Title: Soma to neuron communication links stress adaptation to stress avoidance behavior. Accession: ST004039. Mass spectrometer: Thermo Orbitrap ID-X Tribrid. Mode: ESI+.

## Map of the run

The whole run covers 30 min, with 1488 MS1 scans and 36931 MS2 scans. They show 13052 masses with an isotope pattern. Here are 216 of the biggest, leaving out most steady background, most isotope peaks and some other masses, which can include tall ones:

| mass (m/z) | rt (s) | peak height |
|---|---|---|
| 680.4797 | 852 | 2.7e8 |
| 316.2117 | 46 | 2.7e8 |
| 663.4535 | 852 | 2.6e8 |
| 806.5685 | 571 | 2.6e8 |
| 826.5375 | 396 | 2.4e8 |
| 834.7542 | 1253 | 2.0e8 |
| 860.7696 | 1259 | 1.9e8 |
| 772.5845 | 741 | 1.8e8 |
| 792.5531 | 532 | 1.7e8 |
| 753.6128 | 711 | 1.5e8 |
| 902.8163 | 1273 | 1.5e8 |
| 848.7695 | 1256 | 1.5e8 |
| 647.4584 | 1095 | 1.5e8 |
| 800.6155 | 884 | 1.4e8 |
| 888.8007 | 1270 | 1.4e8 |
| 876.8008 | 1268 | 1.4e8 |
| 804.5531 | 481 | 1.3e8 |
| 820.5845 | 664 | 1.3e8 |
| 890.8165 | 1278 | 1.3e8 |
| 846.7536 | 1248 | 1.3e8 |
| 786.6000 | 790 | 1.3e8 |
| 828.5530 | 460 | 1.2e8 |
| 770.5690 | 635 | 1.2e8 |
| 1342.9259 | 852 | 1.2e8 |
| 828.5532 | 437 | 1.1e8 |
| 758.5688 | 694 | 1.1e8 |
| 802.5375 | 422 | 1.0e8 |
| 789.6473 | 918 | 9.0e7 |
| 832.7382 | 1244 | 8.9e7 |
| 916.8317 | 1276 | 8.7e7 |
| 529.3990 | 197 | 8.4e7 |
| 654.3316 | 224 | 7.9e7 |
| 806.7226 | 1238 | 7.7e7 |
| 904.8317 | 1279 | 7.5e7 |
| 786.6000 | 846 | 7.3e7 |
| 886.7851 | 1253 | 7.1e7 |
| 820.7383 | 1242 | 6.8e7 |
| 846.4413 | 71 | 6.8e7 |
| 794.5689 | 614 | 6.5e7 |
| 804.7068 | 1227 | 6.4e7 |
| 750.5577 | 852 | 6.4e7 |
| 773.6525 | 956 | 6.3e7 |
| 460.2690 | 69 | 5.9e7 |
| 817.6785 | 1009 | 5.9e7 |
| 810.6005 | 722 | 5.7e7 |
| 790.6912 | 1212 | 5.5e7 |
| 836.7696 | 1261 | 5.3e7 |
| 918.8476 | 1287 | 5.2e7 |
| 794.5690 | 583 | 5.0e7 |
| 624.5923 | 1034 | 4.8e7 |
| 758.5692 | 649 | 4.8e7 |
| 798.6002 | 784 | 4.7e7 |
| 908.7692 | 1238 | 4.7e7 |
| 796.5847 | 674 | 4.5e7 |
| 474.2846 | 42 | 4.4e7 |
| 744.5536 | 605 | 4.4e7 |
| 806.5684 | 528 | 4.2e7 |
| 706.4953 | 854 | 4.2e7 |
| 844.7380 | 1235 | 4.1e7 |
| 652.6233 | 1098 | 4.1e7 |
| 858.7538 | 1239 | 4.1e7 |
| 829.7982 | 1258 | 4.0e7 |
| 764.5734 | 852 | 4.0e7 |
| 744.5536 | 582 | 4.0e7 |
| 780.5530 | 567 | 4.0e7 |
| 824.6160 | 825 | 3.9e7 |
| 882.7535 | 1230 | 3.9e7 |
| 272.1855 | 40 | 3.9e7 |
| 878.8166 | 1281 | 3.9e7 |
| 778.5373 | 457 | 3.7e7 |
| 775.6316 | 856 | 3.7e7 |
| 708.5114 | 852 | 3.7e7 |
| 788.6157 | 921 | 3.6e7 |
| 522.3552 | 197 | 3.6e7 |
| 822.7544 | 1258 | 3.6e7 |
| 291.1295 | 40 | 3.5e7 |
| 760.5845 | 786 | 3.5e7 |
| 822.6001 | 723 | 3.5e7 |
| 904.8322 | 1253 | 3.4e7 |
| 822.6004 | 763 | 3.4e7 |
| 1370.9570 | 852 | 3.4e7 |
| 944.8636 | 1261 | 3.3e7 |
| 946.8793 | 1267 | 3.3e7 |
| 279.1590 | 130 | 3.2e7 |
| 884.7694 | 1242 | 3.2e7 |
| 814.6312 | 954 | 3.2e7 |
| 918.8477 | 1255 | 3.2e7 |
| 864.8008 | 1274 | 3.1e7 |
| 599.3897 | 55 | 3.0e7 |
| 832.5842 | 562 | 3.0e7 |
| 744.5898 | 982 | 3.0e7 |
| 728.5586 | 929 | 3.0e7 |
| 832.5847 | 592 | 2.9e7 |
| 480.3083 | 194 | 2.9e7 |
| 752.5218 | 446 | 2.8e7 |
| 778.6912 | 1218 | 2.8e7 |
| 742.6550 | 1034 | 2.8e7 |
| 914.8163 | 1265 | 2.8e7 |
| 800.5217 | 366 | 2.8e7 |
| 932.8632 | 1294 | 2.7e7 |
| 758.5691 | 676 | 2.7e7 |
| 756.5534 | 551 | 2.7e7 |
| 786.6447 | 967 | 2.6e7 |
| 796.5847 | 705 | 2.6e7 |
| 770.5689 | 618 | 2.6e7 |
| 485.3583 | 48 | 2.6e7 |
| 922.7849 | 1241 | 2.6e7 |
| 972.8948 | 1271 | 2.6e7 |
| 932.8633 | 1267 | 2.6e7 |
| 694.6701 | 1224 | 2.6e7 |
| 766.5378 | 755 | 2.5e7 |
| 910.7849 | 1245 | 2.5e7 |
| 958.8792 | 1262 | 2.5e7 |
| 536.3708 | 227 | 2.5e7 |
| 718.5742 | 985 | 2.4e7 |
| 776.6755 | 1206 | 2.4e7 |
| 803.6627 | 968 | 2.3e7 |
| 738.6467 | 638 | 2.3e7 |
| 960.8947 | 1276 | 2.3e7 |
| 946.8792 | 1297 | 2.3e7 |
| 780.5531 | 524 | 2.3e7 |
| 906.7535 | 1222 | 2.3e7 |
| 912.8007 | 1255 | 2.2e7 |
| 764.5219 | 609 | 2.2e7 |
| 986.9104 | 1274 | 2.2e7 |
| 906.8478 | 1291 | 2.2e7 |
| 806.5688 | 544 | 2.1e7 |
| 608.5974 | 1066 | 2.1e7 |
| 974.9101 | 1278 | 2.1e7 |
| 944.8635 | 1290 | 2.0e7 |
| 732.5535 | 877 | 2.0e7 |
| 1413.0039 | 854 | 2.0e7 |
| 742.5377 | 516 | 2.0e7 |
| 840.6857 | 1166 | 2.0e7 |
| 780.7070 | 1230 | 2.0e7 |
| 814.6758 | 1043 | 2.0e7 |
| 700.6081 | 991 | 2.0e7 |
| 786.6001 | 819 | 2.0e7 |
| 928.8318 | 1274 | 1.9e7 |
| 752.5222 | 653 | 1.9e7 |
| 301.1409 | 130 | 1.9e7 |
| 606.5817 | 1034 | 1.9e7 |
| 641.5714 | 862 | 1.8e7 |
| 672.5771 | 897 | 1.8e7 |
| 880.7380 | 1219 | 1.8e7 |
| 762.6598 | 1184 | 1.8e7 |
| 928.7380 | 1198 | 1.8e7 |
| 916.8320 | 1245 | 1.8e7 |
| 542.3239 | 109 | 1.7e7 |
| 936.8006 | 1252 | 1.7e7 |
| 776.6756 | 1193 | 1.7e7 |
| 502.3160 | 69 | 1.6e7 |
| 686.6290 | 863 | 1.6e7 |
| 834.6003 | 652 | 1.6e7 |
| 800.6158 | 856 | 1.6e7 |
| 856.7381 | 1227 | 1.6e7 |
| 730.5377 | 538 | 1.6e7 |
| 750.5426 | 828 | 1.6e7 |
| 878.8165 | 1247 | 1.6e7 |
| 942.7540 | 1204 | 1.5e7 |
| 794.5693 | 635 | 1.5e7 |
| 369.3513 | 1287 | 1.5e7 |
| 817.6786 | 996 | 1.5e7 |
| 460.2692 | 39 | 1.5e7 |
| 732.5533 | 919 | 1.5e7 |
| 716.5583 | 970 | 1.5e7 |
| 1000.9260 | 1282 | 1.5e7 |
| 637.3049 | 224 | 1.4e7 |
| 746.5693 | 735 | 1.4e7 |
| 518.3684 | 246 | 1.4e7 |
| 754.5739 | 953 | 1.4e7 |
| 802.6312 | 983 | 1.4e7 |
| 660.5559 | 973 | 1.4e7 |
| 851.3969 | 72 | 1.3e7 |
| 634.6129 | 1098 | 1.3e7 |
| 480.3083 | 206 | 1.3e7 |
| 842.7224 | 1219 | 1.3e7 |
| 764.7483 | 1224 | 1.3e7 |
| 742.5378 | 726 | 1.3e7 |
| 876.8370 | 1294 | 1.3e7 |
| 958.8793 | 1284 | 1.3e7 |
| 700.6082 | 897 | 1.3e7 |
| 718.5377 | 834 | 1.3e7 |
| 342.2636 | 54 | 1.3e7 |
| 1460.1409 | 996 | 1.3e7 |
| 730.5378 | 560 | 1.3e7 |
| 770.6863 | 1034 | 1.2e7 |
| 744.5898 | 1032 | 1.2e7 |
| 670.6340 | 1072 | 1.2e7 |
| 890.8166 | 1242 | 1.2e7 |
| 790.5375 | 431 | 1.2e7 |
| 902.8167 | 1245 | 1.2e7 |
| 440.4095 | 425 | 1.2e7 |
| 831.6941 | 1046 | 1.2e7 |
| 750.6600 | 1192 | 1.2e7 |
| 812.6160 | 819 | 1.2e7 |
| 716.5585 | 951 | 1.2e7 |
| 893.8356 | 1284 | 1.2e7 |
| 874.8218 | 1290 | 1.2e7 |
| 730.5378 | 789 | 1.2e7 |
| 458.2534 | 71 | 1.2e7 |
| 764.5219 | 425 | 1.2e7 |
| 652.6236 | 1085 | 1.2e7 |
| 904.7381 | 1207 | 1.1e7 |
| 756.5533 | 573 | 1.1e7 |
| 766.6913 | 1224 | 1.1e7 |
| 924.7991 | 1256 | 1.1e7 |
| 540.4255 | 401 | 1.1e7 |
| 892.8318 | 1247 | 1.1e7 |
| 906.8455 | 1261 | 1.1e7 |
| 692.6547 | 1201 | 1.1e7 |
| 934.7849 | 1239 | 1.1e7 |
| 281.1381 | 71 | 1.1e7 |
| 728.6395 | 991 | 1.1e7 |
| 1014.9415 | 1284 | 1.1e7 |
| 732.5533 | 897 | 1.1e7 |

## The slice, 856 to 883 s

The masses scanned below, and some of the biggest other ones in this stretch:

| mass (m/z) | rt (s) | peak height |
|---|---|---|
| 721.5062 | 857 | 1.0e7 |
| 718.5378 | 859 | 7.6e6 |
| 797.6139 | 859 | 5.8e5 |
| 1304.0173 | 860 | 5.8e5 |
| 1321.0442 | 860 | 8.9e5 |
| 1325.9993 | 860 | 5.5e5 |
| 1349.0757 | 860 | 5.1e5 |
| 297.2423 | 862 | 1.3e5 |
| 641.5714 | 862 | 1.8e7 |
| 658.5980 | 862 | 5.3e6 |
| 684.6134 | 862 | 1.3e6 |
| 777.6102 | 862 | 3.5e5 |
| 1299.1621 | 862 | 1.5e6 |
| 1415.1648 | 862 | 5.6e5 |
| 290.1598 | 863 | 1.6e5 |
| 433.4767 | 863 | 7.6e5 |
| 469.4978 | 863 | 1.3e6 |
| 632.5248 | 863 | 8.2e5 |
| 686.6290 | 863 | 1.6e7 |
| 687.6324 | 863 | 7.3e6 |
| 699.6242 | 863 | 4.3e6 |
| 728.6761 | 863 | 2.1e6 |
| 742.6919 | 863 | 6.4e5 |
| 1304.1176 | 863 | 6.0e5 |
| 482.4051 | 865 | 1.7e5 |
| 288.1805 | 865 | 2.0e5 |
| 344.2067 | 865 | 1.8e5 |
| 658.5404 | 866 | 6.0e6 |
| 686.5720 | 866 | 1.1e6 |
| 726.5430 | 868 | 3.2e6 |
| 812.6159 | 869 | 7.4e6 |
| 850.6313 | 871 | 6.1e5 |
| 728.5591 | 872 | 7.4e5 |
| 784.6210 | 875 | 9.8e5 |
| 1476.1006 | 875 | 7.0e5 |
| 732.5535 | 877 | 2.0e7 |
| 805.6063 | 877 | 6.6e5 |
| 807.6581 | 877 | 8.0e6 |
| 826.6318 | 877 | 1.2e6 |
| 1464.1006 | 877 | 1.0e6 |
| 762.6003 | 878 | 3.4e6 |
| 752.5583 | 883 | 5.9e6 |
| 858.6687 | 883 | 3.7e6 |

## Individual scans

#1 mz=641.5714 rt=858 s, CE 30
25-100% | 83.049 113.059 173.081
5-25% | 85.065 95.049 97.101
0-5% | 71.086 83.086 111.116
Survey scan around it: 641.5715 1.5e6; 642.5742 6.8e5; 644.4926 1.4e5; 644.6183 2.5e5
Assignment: Tentative composition C39H77O6+.
Assigned peaks:
83.049 C5H7O+
85.065 C5H9O+
95.049 C6H7O+
97.101 C7H13+
113.059 C6H9O2+
173.081 C8H13O4+

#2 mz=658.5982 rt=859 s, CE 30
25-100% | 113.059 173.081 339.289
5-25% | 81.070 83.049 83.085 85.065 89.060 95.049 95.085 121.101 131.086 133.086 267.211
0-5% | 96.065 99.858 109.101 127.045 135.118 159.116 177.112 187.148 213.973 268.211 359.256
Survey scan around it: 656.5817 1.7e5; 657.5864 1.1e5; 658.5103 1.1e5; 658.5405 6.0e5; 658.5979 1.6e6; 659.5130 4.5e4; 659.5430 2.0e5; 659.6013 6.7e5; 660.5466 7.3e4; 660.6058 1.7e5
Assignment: Elutes with scan 1, and together they fit one molecule, C39H76O6, as [M+H]+ there and [M+NH4]+ here. From this scan alone: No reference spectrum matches. Formula: undetermined. Fragments with one fitting formula: 173.081 C8H13O4+, 133.086 C6H13O3+, 131.086 C10H11+, 113.059 C6H9O2+, 95.085 C7H11+, 95.049 C6H7O+, 89.060 C4H9O2+, 85.065 C5H9O+, 83.085 C6H11+, 83.049 C5H7O+, 81.070 C6H9+.

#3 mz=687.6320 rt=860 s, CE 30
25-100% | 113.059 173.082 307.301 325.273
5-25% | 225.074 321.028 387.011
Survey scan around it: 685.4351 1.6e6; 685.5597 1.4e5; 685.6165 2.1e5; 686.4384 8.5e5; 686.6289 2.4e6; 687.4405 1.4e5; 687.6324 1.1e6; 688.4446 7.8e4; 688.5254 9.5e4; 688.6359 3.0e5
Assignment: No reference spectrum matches. Formula: undetermined. Fragments with one fitting formula: 173.082 C9H9N4+, 113.059 C6H9O2+.

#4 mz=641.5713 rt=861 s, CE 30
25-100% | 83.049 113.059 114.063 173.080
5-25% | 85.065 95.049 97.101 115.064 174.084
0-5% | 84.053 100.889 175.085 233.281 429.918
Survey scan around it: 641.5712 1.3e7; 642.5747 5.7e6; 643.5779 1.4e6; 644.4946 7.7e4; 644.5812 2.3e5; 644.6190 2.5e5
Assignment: Tentative composition C39H77O6+.
Assigned peaks:
83.049 C5H7O+
85.065 C5H9O+
95.049 C6H7O+
97.101 C7H13+
113.059 C6H9O2+
173.080 C8H13O4+

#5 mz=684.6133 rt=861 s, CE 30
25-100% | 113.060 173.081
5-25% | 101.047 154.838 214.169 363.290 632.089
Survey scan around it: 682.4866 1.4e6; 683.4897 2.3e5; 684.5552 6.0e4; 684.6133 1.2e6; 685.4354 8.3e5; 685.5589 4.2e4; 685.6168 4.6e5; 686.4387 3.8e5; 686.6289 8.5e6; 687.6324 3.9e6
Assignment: Tentative composition C41H82NO6+.
Assigned peaks:
113.060 C6H9O2+
173.081 C8H13O4+

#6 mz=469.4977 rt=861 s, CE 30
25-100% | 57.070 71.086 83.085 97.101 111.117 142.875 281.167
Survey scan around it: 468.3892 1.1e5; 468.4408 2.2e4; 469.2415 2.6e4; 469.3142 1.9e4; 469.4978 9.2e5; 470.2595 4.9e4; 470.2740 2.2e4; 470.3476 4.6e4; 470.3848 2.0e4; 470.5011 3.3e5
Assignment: Ion C31H65O2+, likely [M+H]+ of C31H64O2; structure open. Class: Fatty Acyls.
Assigned peaks:
57.070 C4H9+
71.086 C5H11+
83.085 C6H11+
97.101 C7H13+
111.117 C8H15+
Ranked candidates for C31H64O2 [M+H]+:
hentriacontane-1,16-diol, CCCCCCCCCCCCCCCC(O)CCCCCCCCCCCCCCCO, p=0.08
OCCCCCCCCCCCCCCCCCCCCCCCCCCCCCCCO (in silico), p=0.07
something else, p=0.85

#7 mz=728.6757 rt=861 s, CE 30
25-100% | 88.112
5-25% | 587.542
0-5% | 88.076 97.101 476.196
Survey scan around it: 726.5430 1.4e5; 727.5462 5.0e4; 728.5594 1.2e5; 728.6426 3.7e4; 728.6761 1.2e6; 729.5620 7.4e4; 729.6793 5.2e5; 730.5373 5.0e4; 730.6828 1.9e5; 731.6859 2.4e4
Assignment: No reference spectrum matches. Formula candidates: C44H90NO6+, score 0.80. Fragments with one fitting formula: 88.112 C5H14N+.

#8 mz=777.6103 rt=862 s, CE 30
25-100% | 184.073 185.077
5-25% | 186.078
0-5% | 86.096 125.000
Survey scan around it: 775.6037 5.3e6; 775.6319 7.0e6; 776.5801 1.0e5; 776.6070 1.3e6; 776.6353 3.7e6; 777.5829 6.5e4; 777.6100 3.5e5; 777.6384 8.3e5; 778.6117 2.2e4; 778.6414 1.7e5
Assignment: Composition C42H86N2O8P+; not identified further. Another ion of the same compound would help confirm this.
Assigned peaks:
184.073 C5H15NO4P+

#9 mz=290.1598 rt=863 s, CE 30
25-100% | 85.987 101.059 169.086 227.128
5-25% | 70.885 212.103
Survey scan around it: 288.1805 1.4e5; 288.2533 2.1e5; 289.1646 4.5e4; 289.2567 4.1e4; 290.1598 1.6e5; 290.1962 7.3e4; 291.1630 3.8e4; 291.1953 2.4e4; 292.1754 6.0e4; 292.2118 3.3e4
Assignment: Composition C13H24NO6+; not identified further.
Assigned peaks:
101.059 C5H9O2+ (loss of C8H15NO4)
169.086 C9H13O3+ (loss of C4H11NO3)
227.128 C12H19O4+ (loss of CH5NO2)

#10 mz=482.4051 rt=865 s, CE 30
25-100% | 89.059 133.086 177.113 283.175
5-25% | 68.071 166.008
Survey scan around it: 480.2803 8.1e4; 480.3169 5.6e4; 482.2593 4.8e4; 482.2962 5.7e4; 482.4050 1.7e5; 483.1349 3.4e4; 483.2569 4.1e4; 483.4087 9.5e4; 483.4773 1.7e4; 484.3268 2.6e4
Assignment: Ion C25H56NO7+, likely [M+NH4]+ of C25H52O7; structure open. Class: Organooxygen compounds.
Assigned peaks:
283.175 C12H27O7+ (loss of C13H29N)
Ranked candidates for C25H52O7 [M+NH4]+:
CCCCCCCCCCCCCOCCOCCOCCOCCOCCOCCO, p=0.28
CCCCCCCCCCCC(C)OCCOCCOCCOCCOCCOCCO (in silico), p=0.06
something else, p=0.66

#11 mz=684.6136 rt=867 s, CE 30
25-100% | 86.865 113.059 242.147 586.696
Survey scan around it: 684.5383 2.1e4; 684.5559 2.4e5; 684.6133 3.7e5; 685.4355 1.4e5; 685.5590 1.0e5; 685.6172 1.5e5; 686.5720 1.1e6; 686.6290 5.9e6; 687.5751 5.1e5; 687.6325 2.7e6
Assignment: Tentative composition C41H82NO6+. This scan alone may not settle the call. Much of the strong signal is not assigned to this ion.

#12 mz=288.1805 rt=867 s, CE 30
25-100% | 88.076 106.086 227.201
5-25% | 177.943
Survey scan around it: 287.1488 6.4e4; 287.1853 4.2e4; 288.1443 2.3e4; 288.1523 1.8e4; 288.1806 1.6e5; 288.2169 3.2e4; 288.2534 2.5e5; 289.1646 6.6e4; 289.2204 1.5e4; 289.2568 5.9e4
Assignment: Tentative composition C14H26NO5+. This scan alone may not settle the call. The spectrum may be mixed.
Assigned peaks:
88.076 C4H10NO+
106.086 C4H12NO2+ (loss of C10H14O3)

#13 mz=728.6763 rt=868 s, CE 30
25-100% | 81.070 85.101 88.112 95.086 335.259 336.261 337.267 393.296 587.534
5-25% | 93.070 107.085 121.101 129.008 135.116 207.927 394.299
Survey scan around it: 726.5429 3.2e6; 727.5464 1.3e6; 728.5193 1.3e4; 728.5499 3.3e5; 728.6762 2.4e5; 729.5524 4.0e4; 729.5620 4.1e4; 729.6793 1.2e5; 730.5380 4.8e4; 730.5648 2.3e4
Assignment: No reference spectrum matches. Formula: undetermined. Fragments with one fitting formula: 121.101 C9H13+, 107.085 C8H11+, 95.086 C7H11+, 93.070 C7H9+, 88.112 C5H14N+, 85.101 C6H13+, 81.070 C6H9+. The spectrum may be mixed.

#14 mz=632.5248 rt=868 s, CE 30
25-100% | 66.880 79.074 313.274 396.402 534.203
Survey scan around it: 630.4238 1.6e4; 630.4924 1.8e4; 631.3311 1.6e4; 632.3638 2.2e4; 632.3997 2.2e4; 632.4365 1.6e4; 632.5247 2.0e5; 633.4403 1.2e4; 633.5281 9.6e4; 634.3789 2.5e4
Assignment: Tentative composition C39H70NO5+.

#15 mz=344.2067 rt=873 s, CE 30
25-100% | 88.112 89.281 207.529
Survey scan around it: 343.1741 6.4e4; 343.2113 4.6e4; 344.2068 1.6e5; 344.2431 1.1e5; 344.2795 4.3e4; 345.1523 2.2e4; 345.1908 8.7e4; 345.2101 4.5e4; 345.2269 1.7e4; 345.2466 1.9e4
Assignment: Composition C17H30NO6+; not identified further. Another ion of the same compound would help confirm this.
Assigned peaks:
88.112 C5H14N+

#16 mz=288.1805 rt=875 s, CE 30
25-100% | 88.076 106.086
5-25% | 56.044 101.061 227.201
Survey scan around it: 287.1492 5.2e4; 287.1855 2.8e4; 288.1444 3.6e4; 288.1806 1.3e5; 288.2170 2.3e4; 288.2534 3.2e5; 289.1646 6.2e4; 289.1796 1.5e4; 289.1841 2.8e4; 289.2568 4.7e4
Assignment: Composition C14H26NO5+; not identified further. This scan alone may not settle the call. The spectrum may be mixed.
Assigned peaks:
88.076 C4H10NO+
106.086 C4H12NO2+ (loss of C10H14O3)

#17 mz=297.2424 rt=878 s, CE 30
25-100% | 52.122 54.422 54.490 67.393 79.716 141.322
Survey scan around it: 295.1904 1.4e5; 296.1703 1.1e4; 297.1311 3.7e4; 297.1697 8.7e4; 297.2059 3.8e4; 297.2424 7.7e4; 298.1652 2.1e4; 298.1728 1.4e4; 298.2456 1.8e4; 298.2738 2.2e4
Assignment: Tentative composition C18H33O3+. This scan alone may not settle the call. Much of the strong signal is not assigned to this ion. The spectrum may be mixed.

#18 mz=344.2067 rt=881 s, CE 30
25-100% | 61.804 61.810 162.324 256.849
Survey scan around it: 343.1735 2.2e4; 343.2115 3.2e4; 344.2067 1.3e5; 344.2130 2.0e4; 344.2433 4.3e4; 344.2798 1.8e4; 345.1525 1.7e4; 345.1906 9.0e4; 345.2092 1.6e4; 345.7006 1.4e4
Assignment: Tentative composition C17H30NO6+. Another ion of the same compound would help confirm this. Much of the strong signal is not assigned to this ion.

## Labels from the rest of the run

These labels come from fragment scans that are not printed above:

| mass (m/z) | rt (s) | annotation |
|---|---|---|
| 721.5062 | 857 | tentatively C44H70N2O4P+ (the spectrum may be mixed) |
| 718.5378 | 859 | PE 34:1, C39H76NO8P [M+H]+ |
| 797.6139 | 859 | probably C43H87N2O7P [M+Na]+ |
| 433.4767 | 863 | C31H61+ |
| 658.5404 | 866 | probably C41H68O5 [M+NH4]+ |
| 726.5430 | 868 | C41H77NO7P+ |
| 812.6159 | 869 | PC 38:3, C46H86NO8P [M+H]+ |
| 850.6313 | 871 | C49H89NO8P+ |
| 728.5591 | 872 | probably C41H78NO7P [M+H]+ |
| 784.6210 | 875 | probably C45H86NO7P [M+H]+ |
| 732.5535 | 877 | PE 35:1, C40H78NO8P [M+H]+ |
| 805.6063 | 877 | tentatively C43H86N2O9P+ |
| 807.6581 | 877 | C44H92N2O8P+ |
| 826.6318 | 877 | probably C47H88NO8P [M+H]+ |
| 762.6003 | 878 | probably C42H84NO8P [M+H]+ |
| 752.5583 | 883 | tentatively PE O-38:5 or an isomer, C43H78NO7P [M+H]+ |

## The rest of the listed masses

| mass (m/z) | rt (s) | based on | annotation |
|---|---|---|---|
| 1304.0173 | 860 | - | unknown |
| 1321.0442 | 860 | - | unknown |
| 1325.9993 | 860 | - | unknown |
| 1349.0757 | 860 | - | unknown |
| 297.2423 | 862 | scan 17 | tentatively C18H33O3+ (the spectrum may be mixed) |
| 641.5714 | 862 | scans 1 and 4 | tentatively C39H77O6+, which with 658.5980, 1304.1176 and 1299.1621 fits [M+H]+ of C39H76O6 |
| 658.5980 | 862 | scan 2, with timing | probably [M+NH4]+ of the molecule that gives 641.5714 (tentatively C39H76O6) |
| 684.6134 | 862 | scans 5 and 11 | tentatively C41H82NO6+ |
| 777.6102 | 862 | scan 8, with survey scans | probably an isotope peak of 774.6002, and not the ion that its scan alone suggests |
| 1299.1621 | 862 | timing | probably [2M+NH4]+ of the molecule that gives 641.5714 (tentatively C39H76O6) |
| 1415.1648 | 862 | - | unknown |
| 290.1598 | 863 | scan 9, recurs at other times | C13H24NO6+ (perhaps background, or a peak's tail) |
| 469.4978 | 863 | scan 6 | probably C31H64O2 [M+H]+ |
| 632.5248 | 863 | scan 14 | tentatively C39H70NO5+ |
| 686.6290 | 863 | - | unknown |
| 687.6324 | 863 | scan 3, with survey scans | probably an isotope peak of 686.6290 |
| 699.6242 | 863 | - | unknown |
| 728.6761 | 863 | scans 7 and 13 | unknown |
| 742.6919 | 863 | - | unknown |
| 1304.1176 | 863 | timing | probably [2M+Na]+ of the molecule that gives 641.5714 (tentatively C39H76O6) |
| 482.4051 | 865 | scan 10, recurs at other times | probably C25H52O7 [M+NH4]+ (perhaps background, or a peak's tail) |
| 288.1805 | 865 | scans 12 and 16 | tentatively C14H26NO5+ (the spectrum may be mixed) |
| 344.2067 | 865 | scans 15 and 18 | probably C17H30NO6+ |
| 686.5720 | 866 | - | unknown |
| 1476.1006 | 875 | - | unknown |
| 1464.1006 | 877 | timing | probably [2M+H]+ of the molecule that gives 732.5535 (PE 35:1) |
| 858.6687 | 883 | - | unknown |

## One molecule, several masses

- At 862 s, 4 masses probably come from one molecule, C39H76O6: 641.5714 [M+H]+, 658.5980 [M+NH4]+, 1304.1176 [2M+Na]+ and 1299.1621 [2M+NH4]+.
- At 877 s, 2 masses probably come from one molecule, PE 35:1 (C40H78NO8P): 732.5535 [M+H]+ and 1464.1006 [2M+H]+.